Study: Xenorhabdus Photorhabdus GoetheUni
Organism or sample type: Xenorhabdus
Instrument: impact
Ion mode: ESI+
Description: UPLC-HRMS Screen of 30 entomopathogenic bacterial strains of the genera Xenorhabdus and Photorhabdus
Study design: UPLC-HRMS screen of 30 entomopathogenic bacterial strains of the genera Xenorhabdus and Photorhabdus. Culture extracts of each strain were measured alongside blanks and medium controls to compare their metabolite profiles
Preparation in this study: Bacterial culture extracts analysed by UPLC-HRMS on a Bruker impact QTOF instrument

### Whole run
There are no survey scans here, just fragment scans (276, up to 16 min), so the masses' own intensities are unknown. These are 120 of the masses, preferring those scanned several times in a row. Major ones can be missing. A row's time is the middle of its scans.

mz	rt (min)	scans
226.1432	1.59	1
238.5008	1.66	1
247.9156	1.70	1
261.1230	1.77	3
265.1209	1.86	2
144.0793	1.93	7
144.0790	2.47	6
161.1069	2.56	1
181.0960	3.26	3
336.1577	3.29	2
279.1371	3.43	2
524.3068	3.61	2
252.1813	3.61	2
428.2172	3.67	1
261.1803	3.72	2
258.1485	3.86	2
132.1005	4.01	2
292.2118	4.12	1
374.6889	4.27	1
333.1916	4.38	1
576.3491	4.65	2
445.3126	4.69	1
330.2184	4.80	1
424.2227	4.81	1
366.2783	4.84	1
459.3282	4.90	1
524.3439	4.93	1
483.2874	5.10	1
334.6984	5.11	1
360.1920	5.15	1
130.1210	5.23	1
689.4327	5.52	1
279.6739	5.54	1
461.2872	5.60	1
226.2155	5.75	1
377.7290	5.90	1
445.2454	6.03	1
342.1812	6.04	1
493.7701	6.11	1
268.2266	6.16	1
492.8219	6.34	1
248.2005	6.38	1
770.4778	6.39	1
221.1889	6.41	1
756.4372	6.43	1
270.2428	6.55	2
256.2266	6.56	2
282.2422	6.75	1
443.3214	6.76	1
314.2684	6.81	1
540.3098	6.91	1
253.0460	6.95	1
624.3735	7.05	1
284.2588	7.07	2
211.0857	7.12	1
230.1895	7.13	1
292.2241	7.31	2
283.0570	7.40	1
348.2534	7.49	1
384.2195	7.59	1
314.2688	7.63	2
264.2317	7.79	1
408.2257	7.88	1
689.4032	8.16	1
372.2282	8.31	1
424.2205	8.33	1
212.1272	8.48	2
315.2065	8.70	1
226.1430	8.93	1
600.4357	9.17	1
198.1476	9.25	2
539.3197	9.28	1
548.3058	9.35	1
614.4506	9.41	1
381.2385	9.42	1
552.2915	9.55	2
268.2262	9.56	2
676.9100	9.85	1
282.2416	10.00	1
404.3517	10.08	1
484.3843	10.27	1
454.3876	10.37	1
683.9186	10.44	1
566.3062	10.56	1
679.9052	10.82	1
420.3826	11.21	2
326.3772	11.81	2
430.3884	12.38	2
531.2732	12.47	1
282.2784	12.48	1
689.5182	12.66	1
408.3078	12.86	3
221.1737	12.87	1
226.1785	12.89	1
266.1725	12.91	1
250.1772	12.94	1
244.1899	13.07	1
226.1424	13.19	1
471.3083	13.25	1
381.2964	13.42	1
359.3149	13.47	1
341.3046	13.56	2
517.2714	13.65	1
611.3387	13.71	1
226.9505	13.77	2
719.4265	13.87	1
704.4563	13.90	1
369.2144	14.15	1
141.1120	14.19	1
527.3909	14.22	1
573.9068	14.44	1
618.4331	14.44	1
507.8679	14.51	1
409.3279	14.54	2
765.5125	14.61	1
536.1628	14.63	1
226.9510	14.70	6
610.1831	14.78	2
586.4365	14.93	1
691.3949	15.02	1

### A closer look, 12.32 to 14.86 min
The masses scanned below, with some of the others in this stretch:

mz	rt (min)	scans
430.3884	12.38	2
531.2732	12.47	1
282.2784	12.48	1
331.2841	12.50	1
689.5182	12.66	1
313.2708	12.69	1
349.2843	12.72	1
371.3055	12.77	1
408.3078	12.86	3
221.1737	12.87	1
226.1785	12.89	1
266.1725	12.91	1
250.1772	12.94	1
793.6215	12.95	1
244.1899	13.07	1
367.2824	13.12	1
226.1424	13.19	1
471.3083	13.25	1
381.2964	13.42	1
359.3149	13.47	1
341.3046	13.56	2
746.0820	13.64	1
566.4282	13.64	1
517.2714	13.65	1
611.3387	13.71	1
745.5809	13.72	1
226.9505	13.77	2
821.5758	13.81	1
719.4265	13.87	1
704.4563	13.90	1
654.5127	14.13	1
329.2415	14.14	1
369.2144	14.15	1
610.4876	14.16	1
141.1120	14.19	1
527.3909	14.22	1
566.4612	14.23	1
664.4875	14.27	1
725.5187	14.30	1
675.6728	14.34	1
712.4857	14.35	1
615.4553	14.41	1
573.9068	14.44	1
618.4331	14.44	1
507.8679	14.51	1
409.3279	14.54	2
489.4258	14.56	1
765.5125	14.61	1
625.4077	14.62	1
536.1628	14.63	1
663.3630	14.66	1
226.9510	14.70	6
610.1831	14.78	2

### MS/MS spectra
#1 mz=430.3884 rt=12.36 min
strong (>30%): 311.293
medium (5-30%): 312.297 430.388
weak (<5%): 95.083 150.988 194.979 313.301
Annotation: [M]+ of C25H52NO4; a weak lead is bis(2-hydroxyethyl)-methyl-(2-octadecanoyloxyethyl)azanium, CCCCCCCCCCCCCCCCCC(=O)OCC[N+](C)(CCO)CCO or something close to it. Confidence 0.62.
Assigned peaks: 311.293 C20H39O2+ | 430.388 precursor

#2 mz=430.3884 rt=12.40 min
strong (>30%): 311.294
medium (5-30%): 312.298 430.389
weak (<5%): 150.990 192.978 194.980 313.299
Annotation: [M]+ of C25H52NO4; a weak lead is bis(2-hydroxyethyl)-methyl-(2-octadecanoyloxyethyl)azanium, CCCCCCCCCCCCCCCCCC(=O)OCC[N+](C)(CCO)CCO or something close to it. Confidence 0.62.
Assigned peaks: 311.294 C20H39O2+ | 430.389 precursor

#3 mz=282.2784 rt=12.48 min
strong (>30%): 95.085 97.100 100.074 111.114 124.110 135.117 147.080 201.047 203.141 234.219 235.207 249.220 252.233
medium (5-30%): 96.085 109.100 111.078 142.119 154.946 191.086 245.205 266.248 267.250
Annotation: Ion formula probably C18H36NO+.

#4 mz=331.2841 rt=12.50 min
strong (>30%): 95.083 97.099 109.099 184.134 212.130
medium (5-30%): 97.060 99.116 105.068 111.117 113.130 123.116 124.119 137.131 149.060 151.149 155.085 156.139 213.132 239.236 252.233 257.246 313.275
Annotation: The ion is C19H39O4+. Confidence 0.95.
Assigned peaks: 95.083 C7H11+ | 97.099 C7H13+ | 99.116 C7H15+ | 105.068 C8H9+ | 109.099 C8H13+ | 111.117 C8H15+ | 113.130 C8H17+ | 123.116 C9H15+ | 137.131 C10H17+ | 239.236 C16H31O+ (C3H8O3 lost) | 257.246 C16H33O2+ (C3H6O2 lost)

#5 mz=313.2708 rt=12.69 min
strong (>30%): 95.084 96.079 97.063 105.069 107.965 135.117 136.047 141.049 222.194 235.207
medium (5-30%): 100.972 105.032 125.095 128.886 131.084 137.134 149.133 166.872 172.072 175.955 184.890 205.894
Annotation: The ion is C19H37O3+. A better scan would help confirm this.

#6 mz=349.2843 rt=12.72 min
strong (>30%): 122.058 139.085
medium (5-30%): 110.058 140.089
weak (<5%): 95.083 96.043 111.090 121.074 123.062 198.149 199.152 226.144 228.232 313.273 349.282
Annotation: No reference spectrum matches. Ranked ion formulas (unconfirmed): C21H37N2O2+ 0.74. Top candidate: [M+H]+ of C21H36N2O2. Assuming C21H37N2O2+: assigned ions: 198.149 C11H20NO2+, 139.085 C7H11N2O+, 122.058 C7H8NO+, 110.058 C6H8NO+.

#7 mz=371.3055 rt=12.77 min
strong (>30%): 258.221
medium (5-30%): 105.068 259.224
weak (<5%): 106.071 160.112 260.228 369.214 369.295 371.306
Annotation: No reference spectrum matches. Ranked ion formulas (unconfirmed): C24H39N2O+ 0.61. Top candidate: [M+H]+ of C24H38N2O. Assuming C24H39N2O+: assigned product ions: 258.221 C18H28N+, 105.068 C8H9+.

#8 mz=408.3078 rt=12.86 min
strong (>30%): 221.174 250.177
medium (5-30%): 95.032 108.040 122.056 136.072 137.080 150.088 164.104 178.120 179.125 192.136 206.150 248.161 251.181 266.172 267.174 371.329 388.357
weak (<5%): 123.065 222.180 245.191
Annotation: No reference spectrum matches. Ranked ion formulas (unconfirmed): C24H42NO4+ 0.65. Assuming C24H42NO4+: fragment formulas: 266.172 C15H24NO3+, 250.177 C15H24NO2+, 248.161 C15H22NO2+, 221.174 C11H25O4+, 206.150 C13H20NO+, 192.136 C12H18NO+, 178.120 C11H16NO+, 164.104 C10H14NO+, 137.080 C5H13O4+, 123.065 C4H11O4+, 95.032 C2H7O4+.

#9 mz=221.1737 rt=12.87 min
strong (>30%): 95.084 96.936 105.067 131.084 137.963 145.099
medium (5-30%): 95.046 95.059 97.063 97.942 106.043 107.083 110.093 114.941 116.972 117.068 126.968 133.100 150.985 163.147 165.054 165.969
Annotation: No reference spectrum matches. No confident formula.

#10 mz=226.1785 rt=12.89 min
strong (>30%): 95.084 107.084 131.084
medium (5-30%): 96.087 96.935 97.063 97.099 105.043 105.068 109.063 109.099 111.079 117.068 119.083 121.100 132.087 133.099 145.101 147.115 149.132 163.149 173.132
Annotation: The ion is C13H24NO2+. Confidence 0.99.
Assigned peaks: 95.084 C7H11+ | 97.063 C6H9O+ | 97.099 C7H13+ | 105.068 C8H9+ | 107.084 C8H11+ | 109.063 C7H9O+ | 109.099 C8H13+ | 111.079 C7H11O+ | 117.068 C9H9+ | 119.083 C9H11+ | 121.100 C9H13+ | 131.084 C10H11+ | 133.099 C10H13+ | 145.101 C11H13+ | 147.115 C11H15+ | 149.132 C11H17+ (C2H7NO2 lost) | 173.132 C13H17+ (2 H2O + NH3 lost)

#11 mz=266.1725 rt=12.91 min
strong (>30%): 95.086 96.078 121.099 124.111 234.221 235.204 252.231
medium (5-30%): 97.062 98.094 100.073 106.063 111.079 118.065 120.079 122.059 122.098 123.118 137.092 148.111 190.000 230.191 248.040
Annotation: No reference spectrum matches. No confident formula. Low-mass fragments fit 148.111 C10H14N+, 98.094 C6H12N+, 95.086 C7H11+.

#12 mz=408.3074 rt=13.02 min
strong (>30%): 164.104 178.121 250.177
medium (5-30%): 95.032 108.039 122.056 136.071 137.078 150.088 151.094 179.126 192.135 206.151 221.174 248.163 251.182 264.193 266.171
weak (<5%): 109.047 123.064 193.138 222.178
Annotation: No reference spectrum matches. Ranked ion formulas (unconfirmed): C24H42NO4+ 0.83. Top candidate: [M+H]+ of C24H41NO4. Assuming C24H42NO4+: assigned product ions: 266.171 C15H24NO3+, 264.193 C16H26NO2+, 250.177 C15H24NO2+, 248.163 C15H22NO2+, 221.174 C11H25O4+, 206.151 C13H20NO+, 192.135 C12H18NO+, 178.121 C11H16NO+, 164.104 C10H14NO+, 151.094 C6H15O4+, 137.078 C5H13O4+, 123.064 C4H11O4+, 95.032 C2H7O4+.

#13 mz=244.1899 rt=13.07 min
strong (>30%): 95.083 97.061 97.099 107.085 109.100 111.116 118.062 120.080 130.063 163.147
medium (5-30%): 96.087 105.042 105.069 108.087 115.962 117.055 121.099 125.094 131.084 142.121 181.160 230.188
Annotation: Likely formula C13H25NO3 ([M+H]+, ion C13H26NO3+). Confidence 0.78.
Candidates for C13H25NO3 [M+H]+, with the chance of each: 13-amino-13-oxotridecanoic acid, NC(=O)CCCCCCCCCCCC(=O)O (in silico), p=0.07 | 12-formamidododecanoic acid, O=CNCCCCCCCCCCCC(=O)O, p=0.03 | not listed, p=0.90
Assigned peaks: 95.083 C7H11+ | 97.099 C7H13+ | 105.069 C8H9+ | 107.085 C8H11+ | 109.100 C8H13+ | 111.116 C8H15+ | 117.055 C5H9O3+ | 118.062 C8H8N+ | 120.080 C8H10N+ | 121.099 C9H13+ | 125.094 C8H13O+ | 131.084 C10H11+ | 142.121 C8H16NO+ | 163.147 C12H19+

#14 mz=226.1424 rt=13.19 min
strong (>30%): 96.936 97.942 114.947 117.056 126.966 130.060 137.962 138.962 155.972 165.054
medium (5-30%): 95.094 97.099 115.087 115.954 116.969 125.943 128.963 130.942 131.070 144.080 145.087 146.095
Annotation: Ion formula probably C12H20NO3+. Much of the strong signal is not assigned to this ion.

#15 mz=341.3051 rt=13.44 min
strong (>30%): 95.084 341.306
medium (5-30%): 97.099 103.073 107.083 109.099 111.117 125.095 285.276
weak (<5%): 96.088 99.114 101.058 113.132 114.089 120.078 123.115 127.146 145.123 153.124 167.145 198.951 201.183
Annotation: Probably MG 18:0, C21H42O4, as [M+H-H2O]+. Confidence 0.74.
Assigned peaks: 95.084 C7H11+ | 97.099 C7H13+ | 99.114 C7H15+ | 101.058 C5H9O2+ | 103.073 C5H11O2+ | 107.083 C8H11+ | 109.099 C8H13+ | 111.117 C8H15+ | 113.132 C8H17+ | 123.115 C9H15+ | 125.095 C8H13O+ | 127.146 C9H19+ | 153.124 C10H17O+ | 201.183 C12H25O2+ | 285.276 C18H37O2+ (C3H4O lost) | 341.306 precursor

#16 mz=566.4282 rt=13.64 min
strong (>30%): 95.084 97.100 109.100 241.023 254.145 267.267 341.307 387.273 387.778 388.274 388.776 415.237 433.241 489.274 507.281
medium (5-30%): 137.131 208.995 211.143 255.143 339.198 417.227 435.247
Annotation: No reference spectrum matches. No confident formula. Low-mass fragments fit 97.100 C7H13+.

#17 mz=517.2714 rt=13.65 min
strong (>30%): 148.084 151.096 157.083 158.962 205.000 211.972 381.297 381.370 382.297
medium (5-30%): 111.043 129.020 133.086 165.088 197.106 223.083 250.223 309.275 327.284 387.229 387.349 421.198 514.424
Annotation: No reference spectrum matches. No confident formula.

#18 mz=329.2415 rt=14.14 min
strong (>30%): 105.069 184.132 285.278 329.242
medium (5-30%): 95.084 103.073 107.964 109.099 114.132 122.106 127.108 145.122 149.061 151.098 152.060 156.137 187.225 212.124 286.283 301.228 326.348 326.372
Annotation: Ion formula probably C17H33N2O4+. The call may need more than this one scan. Confidence 0.62.
Candidates for C17H32N2O4 [M+H]+, with the chance of each: 5-amino-2-(dodecanoylamino)-5-oxopentanoic acid, CCCCCCCCCCCC(=O)NC(CCC(N)=O)C(=O)O, p=0.28 | not listed, p=0.72
Assigned peaks: 95.084 C7H11+ | 103.073 C5H11O2+ | 105.069 C8H9+ | 109.099 C8H13+ | 145.122 C8H17O2+ | 156.137 C9H18NO+ | 184.132 C10H18NO2+ | 212.124 C11H18NO3+ | 329.242 precursor

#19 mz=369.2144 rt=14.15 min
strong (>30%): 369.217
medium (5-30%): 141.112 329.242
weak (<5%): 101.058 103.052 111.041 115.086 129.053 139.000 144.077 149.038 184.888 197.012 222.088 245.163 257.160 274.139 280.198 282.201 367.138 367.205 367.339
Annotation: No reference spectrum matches. No confident formula. Low-mass fragments fit 115.086 C5H11N2O+.

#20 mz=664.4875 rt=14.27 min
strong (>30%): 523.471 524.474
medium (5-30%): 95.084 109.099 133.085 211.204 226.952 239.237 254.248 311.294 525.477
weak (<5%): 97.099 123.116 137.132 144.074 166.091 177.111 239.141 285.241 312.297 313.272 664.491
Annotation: PE 30:0, C35H70NO8P, [M+H]+; phosphatidylethanolamine by its class-specific fragments. Sum composition; the individual chains are not resolved.
Assigned peaks: 95.084 C7H11+ | 109.099 C8H13+ | 211.204 C14H27O+ | 239.237 C16H31O+ | 254.248 C16H32NO+ | 311.294 C20H39O2+ | 523.471 C33H63O4+ | 664.491 precursor

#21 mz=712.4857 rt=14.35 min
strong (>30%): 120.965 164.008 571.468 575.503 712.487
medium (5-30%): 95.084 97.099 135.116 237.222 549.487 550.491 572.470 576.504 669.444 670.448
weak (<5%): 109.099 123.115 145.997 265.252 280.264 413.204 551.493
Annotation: Likely formula C37H72NO8P ([M+Na]+, ion C37H72NNaO8P+). Confidence 0.93. Class: Glycerophospholipids.
Assigned peaks: 95.084 C7H11+ | 97.099 C7H13+ | 135.116 C10H15+ | 549.487 C35H65O4+ | 571.468 C35H64NaO4+ | 669.444 C35H67NaO8P+ (C2H5N lost) | 712.487 precursor

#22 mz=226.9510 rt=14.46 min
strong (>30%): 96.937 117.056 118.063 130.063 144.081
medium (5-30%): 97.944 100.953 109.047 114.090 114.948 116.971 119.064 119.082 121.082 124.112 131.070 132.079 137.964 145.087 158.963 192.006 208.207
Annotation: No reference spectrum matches. No confident formula.

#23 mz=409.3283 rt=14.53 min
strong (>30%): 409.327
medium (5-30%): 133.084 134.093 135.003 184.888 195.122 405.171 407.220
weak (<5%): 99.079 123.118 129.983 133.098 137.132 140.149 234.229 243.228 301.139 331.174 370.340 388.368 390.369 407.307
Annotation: Ion formula probably C23H46NaO4+. This ion alone may not settle the call.

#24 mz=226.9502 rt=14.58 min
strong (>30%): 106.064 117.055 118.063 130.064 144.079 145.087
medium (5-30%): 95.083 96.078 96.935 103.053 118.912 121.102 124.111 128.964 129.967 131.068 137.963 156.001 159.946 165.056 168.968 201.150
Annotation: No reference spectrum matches. No confident formula.

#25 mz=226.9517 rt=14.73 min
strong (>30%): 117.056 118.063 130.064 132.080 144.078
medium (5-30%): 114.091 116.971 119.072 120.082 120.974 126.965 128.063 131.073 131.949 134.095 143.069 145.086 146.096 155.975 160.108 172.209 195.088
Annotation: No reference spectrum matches. No confident formula.

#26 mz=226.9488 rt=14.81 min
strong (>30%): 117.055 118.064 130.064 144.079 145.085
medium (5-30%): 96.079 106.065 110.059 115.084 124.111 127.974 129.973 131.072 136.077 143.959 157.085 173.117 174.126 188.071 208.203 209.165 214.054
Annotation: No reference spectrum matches. No confident formula.

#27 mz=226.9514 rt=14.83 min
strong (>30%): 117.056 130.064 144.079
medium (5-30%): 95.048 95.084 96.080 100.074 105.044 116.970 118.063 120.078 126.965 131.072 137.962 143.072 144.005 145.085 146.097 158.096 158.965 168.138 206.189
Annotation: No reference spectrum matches. No confident formula.

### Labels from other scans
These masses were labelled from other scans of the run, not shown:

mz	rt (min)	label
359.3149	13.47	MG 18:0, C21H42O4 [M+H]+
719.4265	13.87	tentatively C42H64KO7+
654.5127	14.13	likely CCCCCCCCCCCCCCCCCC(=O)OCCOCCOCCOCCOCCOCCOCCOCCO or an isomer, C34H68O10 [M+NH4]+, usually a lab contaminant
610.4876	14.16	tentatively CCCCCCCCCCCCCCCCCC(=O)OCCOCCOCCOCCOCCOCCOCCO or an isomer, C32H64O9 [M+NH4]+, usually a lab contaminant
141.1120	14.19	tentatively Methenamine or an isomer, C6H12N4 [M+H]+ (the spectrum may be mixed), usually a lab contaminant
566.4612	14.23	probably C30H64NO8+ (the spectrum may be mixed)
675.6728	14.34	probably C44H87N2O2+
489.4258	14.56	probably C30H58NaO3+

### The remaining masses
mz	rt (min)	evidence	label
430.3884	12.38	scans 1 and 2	tentatively bis(2-hydroxyethyl)-methyl-(2-octadecanoyloxyethyl)azanium or an isomer, C25H52NO4 [M]+, usually a lab contaminant
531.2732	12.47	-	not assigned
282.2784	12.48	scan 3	tentatively C18H36NO+
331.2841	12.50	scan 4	C19H39O4+
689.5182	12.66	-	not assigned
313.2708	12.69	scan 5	probably C19H37O3+
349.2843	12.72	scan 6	not assigned
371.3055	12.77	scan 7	not assigned
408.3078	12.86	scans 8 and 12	not assigned
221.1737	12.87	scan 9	not assigned
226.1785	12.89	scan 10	C13H24NO2+
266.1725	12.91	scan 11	not assigned
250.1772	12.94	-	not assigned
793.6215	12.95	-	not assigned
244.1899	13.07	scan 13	probably C13H25NO3 [M+H]+
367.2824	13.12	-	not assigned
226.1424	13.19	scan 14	tentatively C12H20NO3+ (the spectrum may be mixed)
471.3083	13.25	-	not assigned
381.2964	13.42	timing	probably [M+Na]+ of the molecule that gives 359.3149 (MG 18:0)
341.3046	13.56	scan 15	likely MG 18:0, C21H42O4 [M+H-H2O]+
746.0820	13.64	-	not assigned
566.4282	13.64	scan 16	not assigned
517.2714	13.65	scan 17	not assigned
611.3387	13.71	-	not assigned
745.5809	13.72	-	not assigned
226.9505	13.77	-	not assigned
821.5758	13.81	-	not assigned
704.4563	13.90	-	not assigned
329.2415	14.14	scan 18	tentatively C17H33N2O4+
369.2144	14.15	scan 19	not assigned
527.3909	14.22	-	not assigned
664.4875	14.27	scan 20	PE 30:0, C35H70NO8P [M+H]+
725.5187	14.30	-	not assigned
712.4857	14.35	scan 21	probably C37H72NO8P [M+Na]+
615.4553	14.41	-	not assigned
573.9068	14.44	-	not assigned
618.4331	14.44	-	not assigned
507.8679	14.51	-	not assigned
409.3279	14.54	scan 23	tentatively C23H46NaO4+
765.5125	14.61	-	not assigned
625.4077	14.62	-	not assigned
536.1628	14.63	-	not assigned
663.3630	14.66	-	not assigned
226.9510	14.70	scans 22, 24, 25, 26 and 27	not assigned
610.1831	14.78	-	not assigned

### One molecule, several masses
- At 13.47 min, 2 masses probably come from one molecule, MG 18:0 (C21H42O4): 359.3149 [M+H]+ and 381.2964 [M+Na]+.